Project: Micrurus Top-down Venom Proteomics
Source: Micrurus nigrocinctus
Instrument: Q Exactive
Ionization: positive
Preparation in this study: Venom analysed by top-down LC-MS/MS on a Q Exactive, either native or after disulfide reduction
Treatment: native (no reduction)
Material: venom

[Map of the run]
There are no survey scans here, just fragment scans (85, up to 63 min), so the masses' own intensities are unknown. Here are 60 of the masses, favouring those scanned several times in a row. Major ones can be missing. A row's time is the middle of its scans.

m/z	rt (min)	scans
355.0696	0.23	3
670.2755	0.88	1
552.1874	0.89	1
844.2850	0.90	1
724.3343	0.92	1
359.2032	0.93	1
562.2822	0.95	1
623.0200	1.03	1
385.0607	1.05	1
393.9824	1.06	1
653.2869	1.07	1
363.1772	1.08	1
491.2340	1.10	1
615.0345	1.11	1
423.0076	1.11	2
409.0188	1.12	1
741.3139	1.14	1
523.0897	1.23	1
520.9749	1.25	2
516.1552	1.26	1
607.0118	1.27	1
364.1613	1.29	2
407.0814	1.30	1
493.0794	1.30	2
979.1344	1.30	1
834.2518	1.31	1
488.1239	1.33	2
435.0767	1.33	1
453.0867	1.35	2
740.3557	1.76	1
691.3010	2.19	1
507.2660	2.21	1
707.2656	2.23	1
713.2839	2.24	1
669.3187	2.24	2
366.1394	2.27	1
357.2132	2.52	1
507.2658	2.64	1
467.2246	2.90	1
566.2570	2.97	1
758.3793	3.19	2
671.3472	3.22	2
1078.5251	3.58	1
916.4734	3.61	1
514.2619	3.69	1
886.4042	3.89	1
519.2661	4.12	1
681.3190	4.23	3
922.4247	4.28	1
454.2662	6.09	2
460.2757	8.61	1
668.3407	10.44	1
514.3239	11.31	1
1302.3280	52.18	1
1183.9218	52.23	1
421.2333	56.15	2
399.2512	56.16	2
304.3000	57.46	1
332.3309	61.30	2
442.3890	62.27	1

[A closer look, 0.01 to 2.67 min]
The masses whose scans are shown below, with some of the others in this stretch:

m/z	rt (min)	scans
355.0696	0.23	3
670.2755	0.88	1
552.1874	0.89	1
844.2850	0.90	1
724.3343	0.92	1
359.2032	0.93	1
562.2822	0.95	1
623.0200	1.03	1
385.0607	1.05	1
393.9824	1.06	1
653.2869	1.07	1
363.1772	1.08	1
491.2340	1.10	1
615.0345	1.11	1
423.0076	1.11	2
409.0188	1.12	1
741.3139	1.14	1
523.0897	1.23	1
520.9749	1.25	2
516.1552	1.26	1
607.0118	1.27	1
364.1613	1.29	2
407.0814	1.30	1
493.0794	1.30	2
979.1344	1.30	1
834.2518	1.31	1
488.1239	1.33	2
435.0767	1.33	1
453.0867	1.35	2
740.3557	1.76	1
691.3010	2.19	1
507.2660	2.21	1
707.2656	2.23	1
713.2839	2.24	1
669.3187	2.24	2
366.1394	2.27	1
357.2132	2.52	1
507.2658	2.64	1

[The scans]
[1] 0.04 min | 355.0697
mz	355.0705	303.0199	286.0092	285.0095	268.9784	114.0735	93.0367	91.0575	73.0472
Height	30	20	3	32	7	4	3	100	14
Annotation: Likely siloxane background ion.

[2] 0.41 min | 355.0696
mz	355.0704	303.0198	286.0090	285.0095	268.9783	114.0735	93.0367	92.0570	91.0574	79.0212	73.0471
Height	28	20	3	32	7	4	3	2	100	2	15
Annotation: Likely siloxane background ion.

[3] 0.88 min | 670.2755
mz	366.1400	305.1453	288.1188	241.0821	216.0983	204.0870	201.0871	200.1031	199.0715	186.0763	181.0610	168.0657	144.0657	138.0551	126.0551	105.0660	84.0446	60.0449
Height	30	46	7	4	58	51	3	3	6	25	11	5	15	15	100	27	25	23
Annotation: Small ions: 168.0657 C8H10NO3+, 144.0657 C6H10NO3+, 138.0551 C7H8NO2+, 126.0551 C6H8NO2+, 105.0660 C3H9N2O2+, 84.0446 C4H6NO+, 60.0449 C2H6NO+. Commonly read as 84.0446 (glutamate or glutamine fragment), though other structures fit. No formula scored well. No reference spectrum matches.

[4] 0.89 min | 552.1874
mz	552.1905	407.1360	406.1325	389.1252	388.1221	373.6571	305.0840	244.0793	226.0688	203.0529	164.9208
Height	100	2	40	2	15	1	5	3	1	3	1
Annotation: Glycan H-Trisaccharide, C20H35NO15, [M+Na]+, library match (level 2). SMILES CC(=O)NC1C(O)OC(CO)C(OC2OC(CO)C(O)C(O)C2OC2OC(C)C(O)C(O)C2O)C1O Ambiguous: Glycan Le-X Trisaccharide (CC(=O)NC1C(O)OC(CO)C(OC2OC(CO)C(O)C(O)C2O)C1OC1OC(C)C(O)C(O)C1O) fits too. Compound class: Organic oxygen compounds > Organooxygen compounds.
Peak assignments: 552.1905 = C20H35NNaO15+ precursor; 406.1325 = C14H25NNaO11+ loss of C6H10O4; 388.1221 = C14H23NNaO10+ loss of C6H12O5; 305.0840 = C10H18NaO9+; 244.0793 = C8H15NNaO6+; 226.0688 = C8H13NNaO5+; 203.0529 = C6H12NaO6+

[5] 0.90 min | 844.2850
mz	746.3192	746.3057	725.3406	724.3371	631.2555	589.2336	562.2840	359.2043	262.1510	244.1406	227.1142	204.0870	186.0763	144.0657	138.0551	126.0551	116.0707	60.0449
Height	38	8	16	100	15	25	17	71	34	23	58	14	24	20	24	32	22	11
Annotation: Small ions: 144.0657 C6H10NO3+, 138.0551 C7H8NO2+, 126.0551 C6H8NO2+, 116.0707 C5H10NO2+, 60.0449 C2H6NO+. No formula scored well. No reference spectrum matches.

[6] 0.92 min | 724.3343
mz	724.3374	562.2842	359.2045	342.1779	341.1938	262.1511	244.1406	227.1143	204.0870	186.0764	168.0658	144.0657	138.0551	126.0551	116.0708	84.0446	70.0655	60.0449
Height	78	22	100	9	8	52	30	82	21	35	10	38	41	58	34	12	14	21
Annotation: Likely formula C28H49N7O15 ([M+H]+, ion C28H50N7O15+).
Peak assignments: 724.3374 = C28H50N7O15+ precursor; 562.2842 = C22H40N7O10+ loss of C6H10O5; 359.2045 = C14H27N6O5+; 342.1779 = C14H24N5O5+; 341.1938 = C14H25N6O4+; 262.1511 = C9H20N5O4+; 244.1406 = C9H18N5O3+; 227.1143 = C9H15N4O3+; 204.0870 = C8H14NO5+; 186.0764 = C8H12NO4+; 168.0658 = C8H10NO3+; 144.0657 = C6H10NO3+; 138.0551 = C7H8NO2+; 126.0551 = C6H8NO2+; 116.0708 = C5H10NO2+; 84.0446 = C4H6NO+; 70.0655 = C4H8N+; 60.0449 = C2H6NO+

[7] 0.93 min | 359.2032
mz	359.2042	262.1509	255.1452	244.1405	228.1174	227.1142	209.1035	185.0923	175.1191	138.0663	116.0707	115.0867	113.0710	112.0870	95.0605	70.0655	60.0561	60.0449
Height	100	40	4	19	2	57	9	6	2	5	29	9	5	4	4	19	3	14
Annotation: Likely formula C14H26N6O5 ([M+H]+, ion C14H27N6O5+). Class: Polypeptides.
Structure candidates for C14H26N6O5 [M+H]+, most likely first: Ser-Arg-Pro, NC(N)=NCCCC(NC(=O)C(N)CO)C(=O)N1CCCC1C(=O)O, p=0.48; not listed, p=0.52
Peak assignments: 359.2042 = C14H27N6O5+ precursor; 262.1509 = C9H20N5O4+ loss of C5H7NO; 255.1452 = C11H19N4O3+ loss of C3H8N2O2; 244.1405 = C9H18N5O3+ loss of C5H9NO2; 227.1142 = C9H15N4O3+ loss of C5H12N2O2; 209.1035 = C9H13N4O2+ loss of C5H14N2O3; 185.0923 = C8H13N2O3+ loss of C6H14N4O2; 175.1191 = C6H15N4O2+ loss of C8H12N2O3; 138.0663 = C6H8N3O+; 116.0707 = C5H10NO2+; 115.0867 = C5H11N2O+; 113.0710 = C5H9N2O+; 112.0870 = C5H10N3+; 95.0605 = C5H7N2+; 70.0655 = C4H8N+; 60.0449 = C2H6NO+

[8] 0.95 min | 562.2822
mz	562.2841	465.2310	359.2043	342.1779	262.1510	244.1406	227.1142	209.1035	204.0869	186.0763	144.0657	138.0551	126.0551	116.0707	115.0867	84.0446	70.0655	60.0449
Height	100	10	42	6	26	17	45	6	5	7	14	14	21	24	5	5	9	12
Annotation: Likely formula C22H39N7O10 ([M+H]+, ion C22H40N7O10+).
Structure candidates for C22H39N7O10 [M+H]+, most likely first: CC(=O)NC1C(OCC(N)C(=O)NC(CCCNC(=N)N)C(=O)N2CCCC2C(=O)O)OC(CO)C(O)C1O (in silico), p=0.18; not listed, p=0.82
Peak assignments: 562.2841 = C22H40N7O10+ precursor; 465.2310 = C17H33N6O9+ loss of C5H7NO; 359.2043 = C14H27N6O5+; 342.1779 = C14H24N5O5+; 262.1510 = C9H20N5O4+; 244.1406 = C9H18N5O3+; 227.1142 = C9H15N4O3+; 209.1035 = C9H13N4O2+; 204.0869 = C8H14NO5+; 186.0763 = C8H12NO4+; 144.0657 = C6H10NO3+; 138.0551 = C7H8NO2+; 126.0551 = C6H8NO2+; 116.0707 = C5H10NO2+; 115.0867 = C5H11N2O+; 84.0446 = C4H6NO+; 70.0655 = C4H8N+; 60.0449 = C2H6NO+

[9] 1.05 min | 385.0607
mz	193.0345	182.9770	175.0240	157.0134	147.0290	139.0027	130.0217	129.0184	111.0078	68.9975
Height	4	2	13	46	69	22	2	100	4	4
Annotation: The ion is C12H17O14+. Class: Carboxylic acids and derivatives.
Peak assignments: 193.0345 = C6H9O7+ loss of C6H8O7; 175.0240 = C6H7O6+; 157.0134 = C6H5O5+; 147.0290 = C5H7O5+; 129.0184 = C5H5O4+; 111.0078 = C5H3O3+; 68.9975 = C3HO2+

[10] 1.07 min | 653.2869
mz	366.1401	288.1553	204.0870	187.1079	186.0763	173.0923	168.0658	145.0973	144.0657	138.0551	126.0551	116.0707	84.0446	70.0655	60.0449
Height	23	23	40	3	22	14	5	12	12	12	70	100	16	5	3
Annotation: Likely formula C26H44N4O15 ([M+H]+, ion C26H45N4O15+). Class: Polypeptides.
Structure candidates for C26H44N4O15 [M+H]+, most likely first: CC(=O)NC1C(OC(C)C(N)C(=O)NC(C)C(=O)N2CCCC2C(=O)O)OC(CO)C(O)C1OC1OC(CO)C(O)C(O)C1O (in silico), p=0.18; not listed, p=0.82
Peak assignments: 366.1401 = C14H24NO10+; 288.1553 = C12H22N3O5+; 204.0870 = C8H14NO5+; 186.0763 = C8H12NO4+; 173.0923 = C7H13N2O3+; 168.0658 = C8H10NO3+; 145.0973 = C6H13N2O2+; 144.0657 = C6H10NO3+; 138.0551 = C7H8NO2+; 126.0551 = C6H8NO2+; 116.0707 = C5H10NO2+; 84.0446 = C4H6NO+; 70.0655 = C4H8N+

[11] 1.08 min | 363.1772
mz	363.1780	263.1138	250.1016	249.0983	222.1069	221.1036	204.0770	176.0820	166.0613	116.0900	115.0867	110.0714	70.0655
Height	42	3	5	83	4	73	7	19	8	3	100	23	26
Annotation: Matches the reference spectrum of Thyrotropin releasing hormone. Formula C16H22N6O4, ion [M+H]+, structure N=C(O)C1CCCN1C(=O)C(Cc1cnc[nH]1)N=C(O)C1CCC(O)=N1. (Carboxylic acids and derivatives).
Peak assignments: 363.1780 = C16H23N6O4+ precursor; 263.1138 = C12H15N4O3+ loss of C4H8N2O; 249.0983 = C11H13N4O3+ (*C(=O)C(Cc1cnc[nH]1)N=C(O)C1CCC(O)=N1); 221.1036 = C10H13N4O2+ (*C(Cc1cnc[nH]1)N=C(O)C1CCC(O)=N1); 204.0770 = C10H10N3O2+ loss of C6H13N3O2; 176.0820 = C9H10N3O+ loss of C7H13N3O3; 166.0613 = C7H8N3O2+ loss of C9H15N3O2; 115.0867 = C5H11N2O+ (*N1CCCC1C(=N)O); 110.0714 = C5H8N3+ histidine immonium; 70.0655 = C4H8N+ pyrrolinium (proline/pyrrolidine immonium)

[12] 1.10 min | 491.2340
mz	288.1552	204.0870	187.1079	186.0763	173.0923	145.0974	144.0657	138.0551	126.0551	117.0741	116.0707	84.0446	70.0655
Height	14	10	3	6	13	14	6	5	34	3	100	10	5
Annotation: Likely formula C20H34N4O10 ([M+H]+, ion C20H35N4O10+). Class: Carboxylic acids and derivatives.
Structure candidates for C20H34N4O10 [M+H]+, most likely first: CC(=O)NC1C(OC(C)C(N)C(=O)NC(C)C(=O)N2CCCC2C(=O)O)OC(CO)C(O)C1O (in silico), p=0.18; not listed, p=0.82
Peak assignments: 288.1552 = C12H22N3O5+; 204.0870 = C8H14NO5+; 186.0763 = C8H12NO4+; 173.0923 = C7H13N2O3+; 145.0974 = C6H13N2O2+; 144.0657 = C6H10NO3+; 138.0551 = C7H8NO2+; 126.0551 = C6H8NO2+; 116.0707 = C5H10NO2+; 84.0446 = C4H6NO+; 70.0655 = C4H8N+

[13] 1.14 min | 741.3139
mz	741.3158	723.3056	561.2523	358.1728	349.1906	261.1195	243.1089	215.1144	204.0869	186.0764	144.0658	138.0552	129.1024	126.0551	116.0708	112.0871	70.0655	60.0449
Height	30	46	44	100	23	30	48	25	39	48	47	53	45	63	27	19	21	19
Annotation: Level 4: C37H45FN4O11 | [M+H]+.
Peak assignments: 741.3158 = C37H46FN4O11+ precursor; 723.3056 = C37H44FN4O10+ loss of H2O; 561.2523 = C31H34FN4O5+ loss of C6H12O6; 358.1728 = C23H21FN3+; 349.1906 = C22H25N2O2+; 261.1195 = C9H17N4O5+; 243.1089 = C9H15N4O4+; 204.0869 = C8H14NO5+; 186.0764 = C8H12NO4+; 144.0658 = C6H10NO3+; 138.0552 = C7H8NO2+; 129.1024 = C6H13N2O+; 126.0551 = C6H8NO2+; 116.0708 = C5H10NO2+; 112.0871 = C5H10N3+; 70.0655 = C4H8N+; 60.0449 = C2H6NO+

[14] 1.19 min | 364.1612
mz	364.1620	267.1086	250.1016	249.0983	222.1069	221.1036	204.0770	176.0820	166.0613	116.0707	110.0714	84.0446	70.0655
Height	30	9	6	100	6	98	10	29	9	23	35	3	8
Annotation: [M+H]+ of Pglu-his-pro (C16H21N5O5); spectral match. O=C1CCC(C(=O)NC(Cc2cnc[nH]2)C(=O)N2CCCC2C(=O)O)N1. Compound class: Organic Polymers / Polypeptides.
Peak assignments: 364.1620 = C16H22N5O5+ precursor; 267.1086 = C11H15N4O4+ loss of C5H7NO; 249.0983 = C11H13N4O3+ loss of C5H9NO2; 221.1036 = C10H13N4O2+ (*C(Cc1cnc[nH]1)NC(=O)C1CCC(=O)N1); 204.0770 = C10H10N3O2+ loss of C6H12N2O3; 176.0820 = C9H10N3O+ loss of C7H12N2O4; 166.0613 = C7H8N3O2+ loss of C9H14N2O3; 116.0707 = C5H10NO2+; 110.0714 = C5H8N3+ histidine immonium; 84.0446 = C4H6NO+ (*C1CCC(=O)N1); 70.0655 = C4H8N+ pyrrolinium (proline/pyrrolidine immonium)

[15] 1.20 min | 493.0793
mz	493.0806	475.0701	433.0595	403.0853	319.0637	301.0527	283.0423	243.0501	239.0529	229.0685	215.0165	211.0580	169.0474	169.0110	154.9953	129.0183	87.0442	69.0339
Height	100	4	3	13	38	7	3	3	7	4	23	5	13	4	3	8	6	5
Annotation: Likely formula C16H22O16 ([M+Na]+, ion C16H22NaO16+). Class: Carboxylic acids and derivatives.
Structure candidates for C16H22O16 [M+Na]+, most likely first: O=C(O)CC(O)(CC(=O)OCC(O)C(O)COC(=O)CC(O)(CC(=O)O)C(=O)O)C(=O)O (in silico), p=0.18; O=C(O)CC(O)(CC(=O)OCC(O)C(CO)OC(=O)CC(O)(CC(=O)O)C(=O)O)C(=O)O (in silico), p=0.03; not listed, p=0.79
Peak assignments: 493.0806 = C16H22NaO16+ precursor; 475.0701 = C16H20NaO15+ loss of H2O; 433.0595 = C14H18NaO14+ loss of C2H4O2; 403.0853 = C14H20NaO12+ loss of C2H2O4; 319.0637 = C10H16NaO10+ loss of C6H6O6; 301.0527 = C10H14NaO9+ loss of C6H8O7; 283.0423 = C10H12NaO8+; 243.0501 = C10H11O7+; 239.0529 = C9H12NaO6+; 229.0685 = C8H14NaO6+; 215.0165 = C6H8NaO7+; 211.0580 = C8H12NaO5+; 169.0474 = C6H10NaO4+; 169.0110 = C5H6NaO5+; 154.9953 = C4H4NaO5+; 129.0183 = C5H5O4+; 87.0442 = C4H7O2+; 69.0339 = C4H5O+

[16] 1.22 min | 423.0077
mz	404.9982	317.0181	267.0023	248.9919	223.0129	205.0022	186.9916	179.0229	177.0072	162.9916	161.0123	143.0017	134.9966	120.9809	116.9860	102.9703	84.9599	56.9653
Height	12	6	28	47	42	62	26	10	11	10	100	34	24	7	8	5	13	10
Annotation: Likely metal adduct ion.

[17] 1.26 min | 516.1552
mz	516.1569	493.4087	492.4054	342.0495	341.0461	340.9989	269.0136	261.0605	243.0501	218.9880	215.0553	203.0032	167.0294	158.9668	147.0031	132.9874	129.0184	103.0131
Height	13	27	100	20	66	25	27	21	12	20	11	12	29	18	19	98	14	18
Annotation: Small ions: 129.0184 C5H5O4+. No formula scored well. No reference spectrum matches.

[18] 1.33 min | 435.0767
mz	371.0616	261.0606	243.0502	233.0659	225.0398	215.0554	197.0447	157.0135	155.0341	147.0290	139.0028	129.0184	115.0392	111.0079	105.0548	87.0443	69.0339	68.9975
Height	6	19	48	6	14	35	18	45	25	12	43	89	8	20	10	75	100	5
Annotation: Ion formula probably C16H19O14+. Class: Carboxylic acids and derivatives.
Peak assignments: 371.0616 = C15H15O11+ loss of CH2O2 + H2O; 261.0606 = C10H13O8+ loss of C6H6O6; 243.0502 = C10H11O7+ loss of C6H8O7; 233.0659 = C9H13O7+; 225.0398 = C10H9O6+; 215.0554 = C9H11O6+; 197.0447 = C9H9O5+; 157.0135 = C6H5O5+; 155.0341 = C7H7O4+; 147.0290 = C5H7O5+; 129.0184 = C5H5O4+; 115.0392 = C5H7O3+; 111.0079 = C5H3O3+; 105.0548 = C4H9O3+; 87.0443 = C4H7O2+; 69.0339 = C4H5O+; 68.9975 = C3HO2+

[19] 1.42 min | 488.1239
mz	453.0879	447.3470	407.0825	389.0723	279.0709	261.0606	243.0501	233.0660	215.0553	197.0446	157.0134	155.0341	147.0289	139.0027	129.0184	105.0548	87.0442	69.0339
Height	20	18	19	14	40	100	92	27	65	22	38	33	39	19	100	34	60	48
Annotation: This mass peaks at the same time as that of scan 15, and together they fit one molecule, C16H22O16, as [M+Na]+ there and [M+NH4]+ here. So this ion is probably C16H26NO16+.
Peak assignments: 453.0879 = C16H21O15+ loss of H2O + NH3; 407.0825 = C15H19O13+; 389.0723 = C15H17O12+; 279.0709 = C10H15O9+; 261.0606 = C10H13O8+; 243.0501 = C10H11O7+; 233.0660 = C9H13O7+; 215.0553 = C9H11O6+; 197.0446 = C9H9O5+; 157.0134 = C6H5O5+; 155.0341 = C7H7O4+; 147.0289 = C5H7O5+; 129.0184 = C5H5O4+; 105.0548 = C4H9O3+; 87.0442 = C4H7O2+; 69.0339 = C4H5O+

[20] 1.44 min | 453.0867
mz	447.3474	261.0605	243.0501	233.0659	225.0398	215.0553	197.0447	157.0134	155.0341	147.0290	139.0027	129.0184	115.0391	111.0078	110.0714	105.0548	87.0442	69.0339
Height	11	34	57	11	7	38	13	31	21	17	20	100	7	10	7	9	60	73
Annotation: Ion formula probably C16H21O15+.
Peak assignments: 261.0605 = C10H13O8+ loss of C6H8O7; 243.0501 = C10H11O7+; 233.0659 = C9H13O7+; 225.0398 = C10H9O6+; 215.0553 = C9H11O6+; 197.0447 = C9H9O5+; 157.0134 = C6H5O5+; 155.0341 = C7H7O4+; 147.0290 = C5H7O5+; 129.0184 = C5H5O4+; 115.0391 = C5H7O3+; 111.0078 = C5H3O3+; 105.0548 = C4H9O3+; 87.0442 = C4H7O2+; 69.0339 = C4H5O+

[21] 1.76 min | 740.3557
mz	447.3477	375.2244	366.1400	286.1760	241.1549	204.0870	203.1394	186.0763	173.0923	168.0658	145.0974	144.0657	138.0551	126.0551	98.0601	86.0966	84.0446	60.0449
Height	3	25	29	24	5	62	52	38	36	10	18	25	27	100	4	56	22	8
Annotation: Small ions: 173.0923 C7H13N2O3+, 168.0658 C8H10NO3+, 145.0974 C6H13N2O2+, 144.0657 C6H10NO3+, 138.0551 C7H8NO2+, 126.0551 C6H8NO2+, 86.0966 C5H12N+, 84.0446 C4H6NO+, 60.0449 C2H6NO+. Commonly read as 86.0966 (leucine or isoleucine immonium), 84.0446 (glutamate or glutamine fragment), though other structures fit. Candidate ion formulas, none certain: C30H54N5O16+, score 0.17. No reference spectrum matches.

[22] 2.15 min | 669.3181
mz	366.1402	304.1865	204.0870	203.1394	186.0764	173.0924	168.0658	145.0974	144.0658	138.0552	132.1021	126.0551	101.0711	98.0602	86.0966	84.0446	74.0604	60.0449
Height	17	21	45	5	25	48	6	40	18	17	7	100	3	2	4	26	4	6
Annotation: Small ions: 173.0924 C7H13N2O3+, 168.0658 C8H10NO3+, 145.0974 C6H13N2O2+, 144.0658 C6H10NO3+, 138.0552 C7H8NO2+, 132.1021 C6H14NO2+, 126.0551 C6H8NO2+, 84.0446 C4H6NO+, 60.0449 C2H6NO+. Commonly read as 84.0446 (glutamate or glutamine fragment), though other structures fit. Candidate ion formulas, none certain: C27H49N4O15+, score 0.18. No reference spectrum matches.

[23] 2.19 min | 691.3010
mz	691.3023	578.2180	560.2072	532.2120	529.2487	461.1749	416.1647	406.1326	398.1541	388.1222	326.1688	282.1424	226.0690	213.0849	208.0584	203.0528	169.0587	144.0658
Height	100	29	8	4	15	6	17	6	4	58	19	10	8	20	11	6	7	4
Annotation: Precursor loses C6H10O5 to 529.2487. Small ions: 144.0658 C6H10NO3+. Candidate ion formulas, none certain: C41H43N2O8+, score 0.19. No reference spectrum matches.

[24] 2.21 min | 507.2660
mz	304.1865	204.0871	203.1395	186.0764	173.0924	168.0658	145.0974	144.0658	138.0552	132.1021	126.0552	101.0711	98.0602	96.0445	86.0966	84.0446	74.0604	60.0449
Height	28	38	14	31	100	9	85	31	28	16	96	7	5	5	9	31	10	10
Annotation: Likely formula C21H38N4O10 ([M+H]+, ion C21H39N4O10+).
Peak assignments: 304.1865 = C13H26N3O5+; 204.0871 = C8H14NO5+; 203.1395 = C9H19N2O3+; 186.0764 = C8H12NO4+; 173.0924 = C7H13N2O3+; 168.0658 = C8H10NO3+; 145.0974 = C6H13N2O2+; 144.0658 = C6H10NO3+; 138.0552 = C7H8NO2+; 132.1021 = C6H14NO2+; 126.0552 = C6H8NO2+; 101.0711 = C4H9N2O+; 98.0602 = C5H8NO+; 96.0445 = C5H6NO+; 86.0966 = C5H12N+; 84.0446 = C4H6NO+; 74.0604 = C3H8NO+; 60.0449 = C2H6NO+

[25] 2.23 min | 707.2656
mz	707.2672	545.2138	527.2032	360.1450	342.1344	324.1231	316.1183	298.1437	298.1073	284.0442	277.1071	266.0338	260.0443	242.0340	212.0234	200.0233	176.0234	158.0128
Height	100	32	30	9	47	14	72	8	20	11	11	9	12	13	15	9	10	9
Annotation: Ion formula probably C33H43N2O15+.
Peak assignments: 707.2672 = C33H43N2O15+ precursor; 545.2138 = C27H33N2O10+ loss of C6H10O5; 527.2032 = C27H31N2O9+ loss of C6H12O6; 360.1450 = C19H22NO6+; 342.1344 = C19H20NO5+; 324.1231 = C19H18NO4+; 316.1183 = C17H18NO5+; 298.1437 = C18H20NO3+; 298.1073 = C17H16NO4+; 277.1071 = C15H17O5+

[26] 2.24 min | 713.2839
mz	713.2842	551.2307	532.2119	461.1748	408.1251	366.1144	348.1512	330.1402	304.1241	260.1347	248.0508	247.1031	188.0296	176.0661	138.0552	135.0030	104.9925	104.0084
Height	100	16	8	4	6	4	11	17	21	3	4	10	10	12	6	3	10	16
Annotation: Precursor loses C6H10O5 to 551.2307. Small ions: 138.0552 C7H8NO2+. No formula scored well. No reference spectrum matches.

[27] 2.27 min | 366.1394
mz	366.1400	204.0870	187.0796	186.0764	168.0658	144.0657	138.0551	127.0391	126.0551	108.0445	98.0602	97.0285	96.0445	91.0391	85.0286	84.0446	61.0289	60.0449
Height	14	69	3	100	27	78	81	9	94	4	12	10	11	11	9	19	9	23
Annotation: The ion is C14H24NO10+. Class: Organooxygen compounds.
Peak assignments: 366.1400 = C14H24NO10+ precursor; 204.0870 = C8H14NO5+ loss of C6H10O5; 186.0764 = C8H12NO4+ loss of C6H12O6; 168.0658 = C8H10NO3+ loss of C6H14O7; 144.0657 = C6H10NO3+; 138.0551 = C7H8NO2+; 127.0391 = C6H7O3+; 126.0551 = C6H8NO2+; 108.0445 = C6H6NO+; 98.0602 = C5H8NO+; 97.0285 = C5H5O2+; 96.0445 = C5H6NO+; 91.0391 = C3H7O3+; 85.0286 = C4H5O2+; 84.0446 = C4H6NO+; 61.0289 = C2H5O2+; 60.0449 = C2H6NO+

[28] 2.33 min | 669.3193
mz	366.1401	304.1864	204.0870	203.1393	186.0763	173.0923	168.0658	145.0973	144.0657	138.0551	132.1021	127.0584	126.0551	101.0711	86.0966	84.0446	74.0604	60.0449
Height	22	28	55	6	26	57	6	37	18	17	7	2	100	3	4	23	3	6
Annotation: Small ions: 173.0923 C7H13N2O3+, 168.0658 C8H10NO3+, 145.0973 C6H13N2O2+, 144.0657 C6H10NO3+, 138.0551 C7H8NO2+, 132.1021 C6H14NO2+, 126.0551 C6H8NO2+, 84.0446 C4H6NO+, 60.0449 C2H6NO+. Commonly read as 84.0446 (glutamate or glutamine fragment), though other structures fit. No formula scored well. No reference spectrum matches.

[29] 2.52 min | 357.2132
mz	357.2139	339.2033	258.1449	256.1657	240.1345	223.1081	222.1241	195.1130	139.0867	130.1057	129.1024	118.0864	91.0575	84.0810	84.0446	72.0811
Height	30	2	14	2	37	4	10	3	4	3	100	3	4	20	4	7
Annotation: The ion is C16H29N4O5+.
Structure candidates, most likely first: Glu-Lys-Val, CC(C)C(NC(=O)C(CCCCN)NC(=O)C(N)CCC(=O)O)C(=O)O as [M+H-H2O]+, p=0.17; CC(C)C(NC(=O)C(CCCCN)NC(=O)C1CCC(=O)N1)C(=O)O as [M+H]+ (in silico), p=0.11; not listed, p=0.72
Peak assignments: 357.2139 = C16H29N4O5+ precursor; 258.1449 = C11H20N3O4+ loss of C5H9NO; 240.1345 = C11H18N3O3+ loss of C5H11NO2; 223.1081 = C11H15N2O3+ loss of C5H14N2O2; 222.1241 = C11H16N3O2+ loss of C5H13NO3; 129.1024 = C6H13N2O+; 84.0810 = C5H10N+; 72.0811 = C4H10N+

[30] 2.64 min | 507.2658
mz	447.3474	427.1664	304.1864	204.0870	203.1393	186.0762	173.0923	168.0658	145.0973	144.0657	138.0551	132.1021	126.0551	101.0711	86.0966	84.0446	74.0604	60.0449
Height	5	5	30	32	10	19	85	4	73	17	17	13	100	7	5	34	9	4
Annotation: Likely formula C21H38N4O10 ([M+H]+, ion C21H39N4O10+).
Peak assignments: 304.1864 = C13H26N3O5+; 204.0870 = C8H14NO5+; 203.1393 = C9H19N2O3+; 186.0762 = C8H12NO4+; 173.0923 = C7H13N2O3+; 168.0658 = C8H10NO3+; 145.0973 = C6H13N2O2+; 144.0657 = C6H10NO3+; 138.0551 = C7H8NO2+; 132.1021 = C6H14NO2+; 126.0551 = C6H8NO2+; 101.0711 = C4H9N2O+; 86.0966 = C5H12N+; 84.0446 = C4H6NO+; 74.0604 = C3H8NO+; 60.0449 = C2H6NO+

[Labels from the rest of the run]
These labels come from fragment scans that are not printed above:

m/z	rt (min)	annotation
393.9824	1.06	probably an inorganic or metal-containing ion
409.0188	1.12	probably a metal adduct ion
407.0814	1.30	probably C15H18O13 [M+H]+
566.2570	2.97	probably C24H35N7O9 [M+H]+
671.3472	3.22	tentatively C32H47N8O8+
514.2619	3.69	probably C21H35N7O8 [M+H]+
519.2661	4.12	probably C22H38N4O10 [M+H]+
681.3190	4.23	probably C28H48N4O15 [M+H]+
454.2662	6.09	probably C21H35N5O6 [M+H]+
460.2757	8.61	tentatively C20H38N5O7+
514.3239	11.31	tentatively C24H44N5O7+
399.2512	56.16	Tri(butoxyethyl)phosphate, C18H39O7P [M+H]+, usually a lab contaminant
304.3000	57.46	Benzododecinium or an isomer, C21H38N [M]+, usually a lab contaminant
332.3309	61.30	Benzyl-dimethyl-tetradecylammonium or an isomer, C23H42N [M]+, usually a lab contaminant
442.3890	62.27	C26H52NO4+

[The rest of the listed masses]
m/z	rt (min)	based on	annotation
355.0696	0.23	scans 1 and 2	probably a siloxane background ion
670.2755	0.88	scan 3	no label
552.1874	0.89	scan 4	putatively Glycan H-Trisaccharide or an isomer, C20H35NO15 [M+Na]+
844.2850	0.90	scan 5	no label
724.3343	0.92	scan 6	probably C28H49N7O15 [M+H]+
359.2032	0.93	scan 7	probably C14H26N6O5 [M+H]+
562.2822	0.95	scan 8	probably C22H39N7O10 [M+H]+
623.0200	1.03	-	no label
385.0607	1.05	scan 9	C12H17O14+
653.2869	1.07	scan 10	probably C26H44N4O15 [M+H]+
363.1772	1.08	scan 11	putatively Thyrotropin releasing hormone, C16H22N6O4 [M+H]+
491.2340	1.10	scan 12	probably C20H34N4O10 [M+H]+
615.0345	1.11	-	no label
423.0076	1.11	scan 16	probably a metal adduct ion
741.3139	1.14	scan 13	probably C37H45FN4O11 [M+H]+
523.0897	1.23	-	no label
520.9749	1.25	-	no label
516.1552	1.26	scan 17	no label
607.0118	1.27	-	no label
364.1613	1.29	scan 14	putatively Pglu-his-pro, C16H21N5O5 [M+H]+
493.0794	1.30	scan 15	probably C16H22O16 [M+Na]+
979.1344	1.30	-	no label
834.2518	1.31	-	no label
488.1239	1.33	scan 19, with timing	probably [M+NH4]+ of the molecule that gives 493.0794 (C16H22O16)
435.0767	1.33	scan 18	tentatively C16H19O14+
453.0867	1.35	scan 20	tentatively C16H21O15+
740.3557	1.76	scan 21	no label
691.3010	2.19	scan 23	no label
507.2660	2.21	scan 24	probably C21H38N4O10 [M+H]+
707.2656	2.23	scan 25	tentatively C33H43N2O15+
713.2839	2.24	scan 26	no label
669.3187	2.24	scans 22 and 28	no label
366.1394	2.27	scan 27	C14H24NO10+
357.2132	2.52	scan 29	C16H29N4O5+
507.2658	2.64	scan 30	probably C21H38N4O10 [M+H]+
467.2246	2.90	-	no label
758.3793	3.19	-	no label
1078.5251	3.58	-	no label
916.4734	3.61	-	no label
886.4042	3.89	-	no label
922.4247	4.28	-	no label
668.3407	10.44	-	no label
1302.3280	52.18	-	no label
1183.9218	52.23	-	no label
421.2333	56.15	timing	probably [M+Na]+ of the molecule that gives 399.2512 (Tri(butoxyethyl)phosphate), usually a lab contaminant

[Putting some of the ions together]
- At 1.30 min, 2 masses probably come from one molecule, C16H22O16: 493.0794 [M+Na]+ and 488.1239 [M+NH4]+.
- At 56.16 min, 2 masses probably come from one molecule, Tri(butoxyethyl)phosphate (C18H39O7P), usually a lab contaminant: 399.2512 [M+H]+ and 421.2333 [M+Na]+.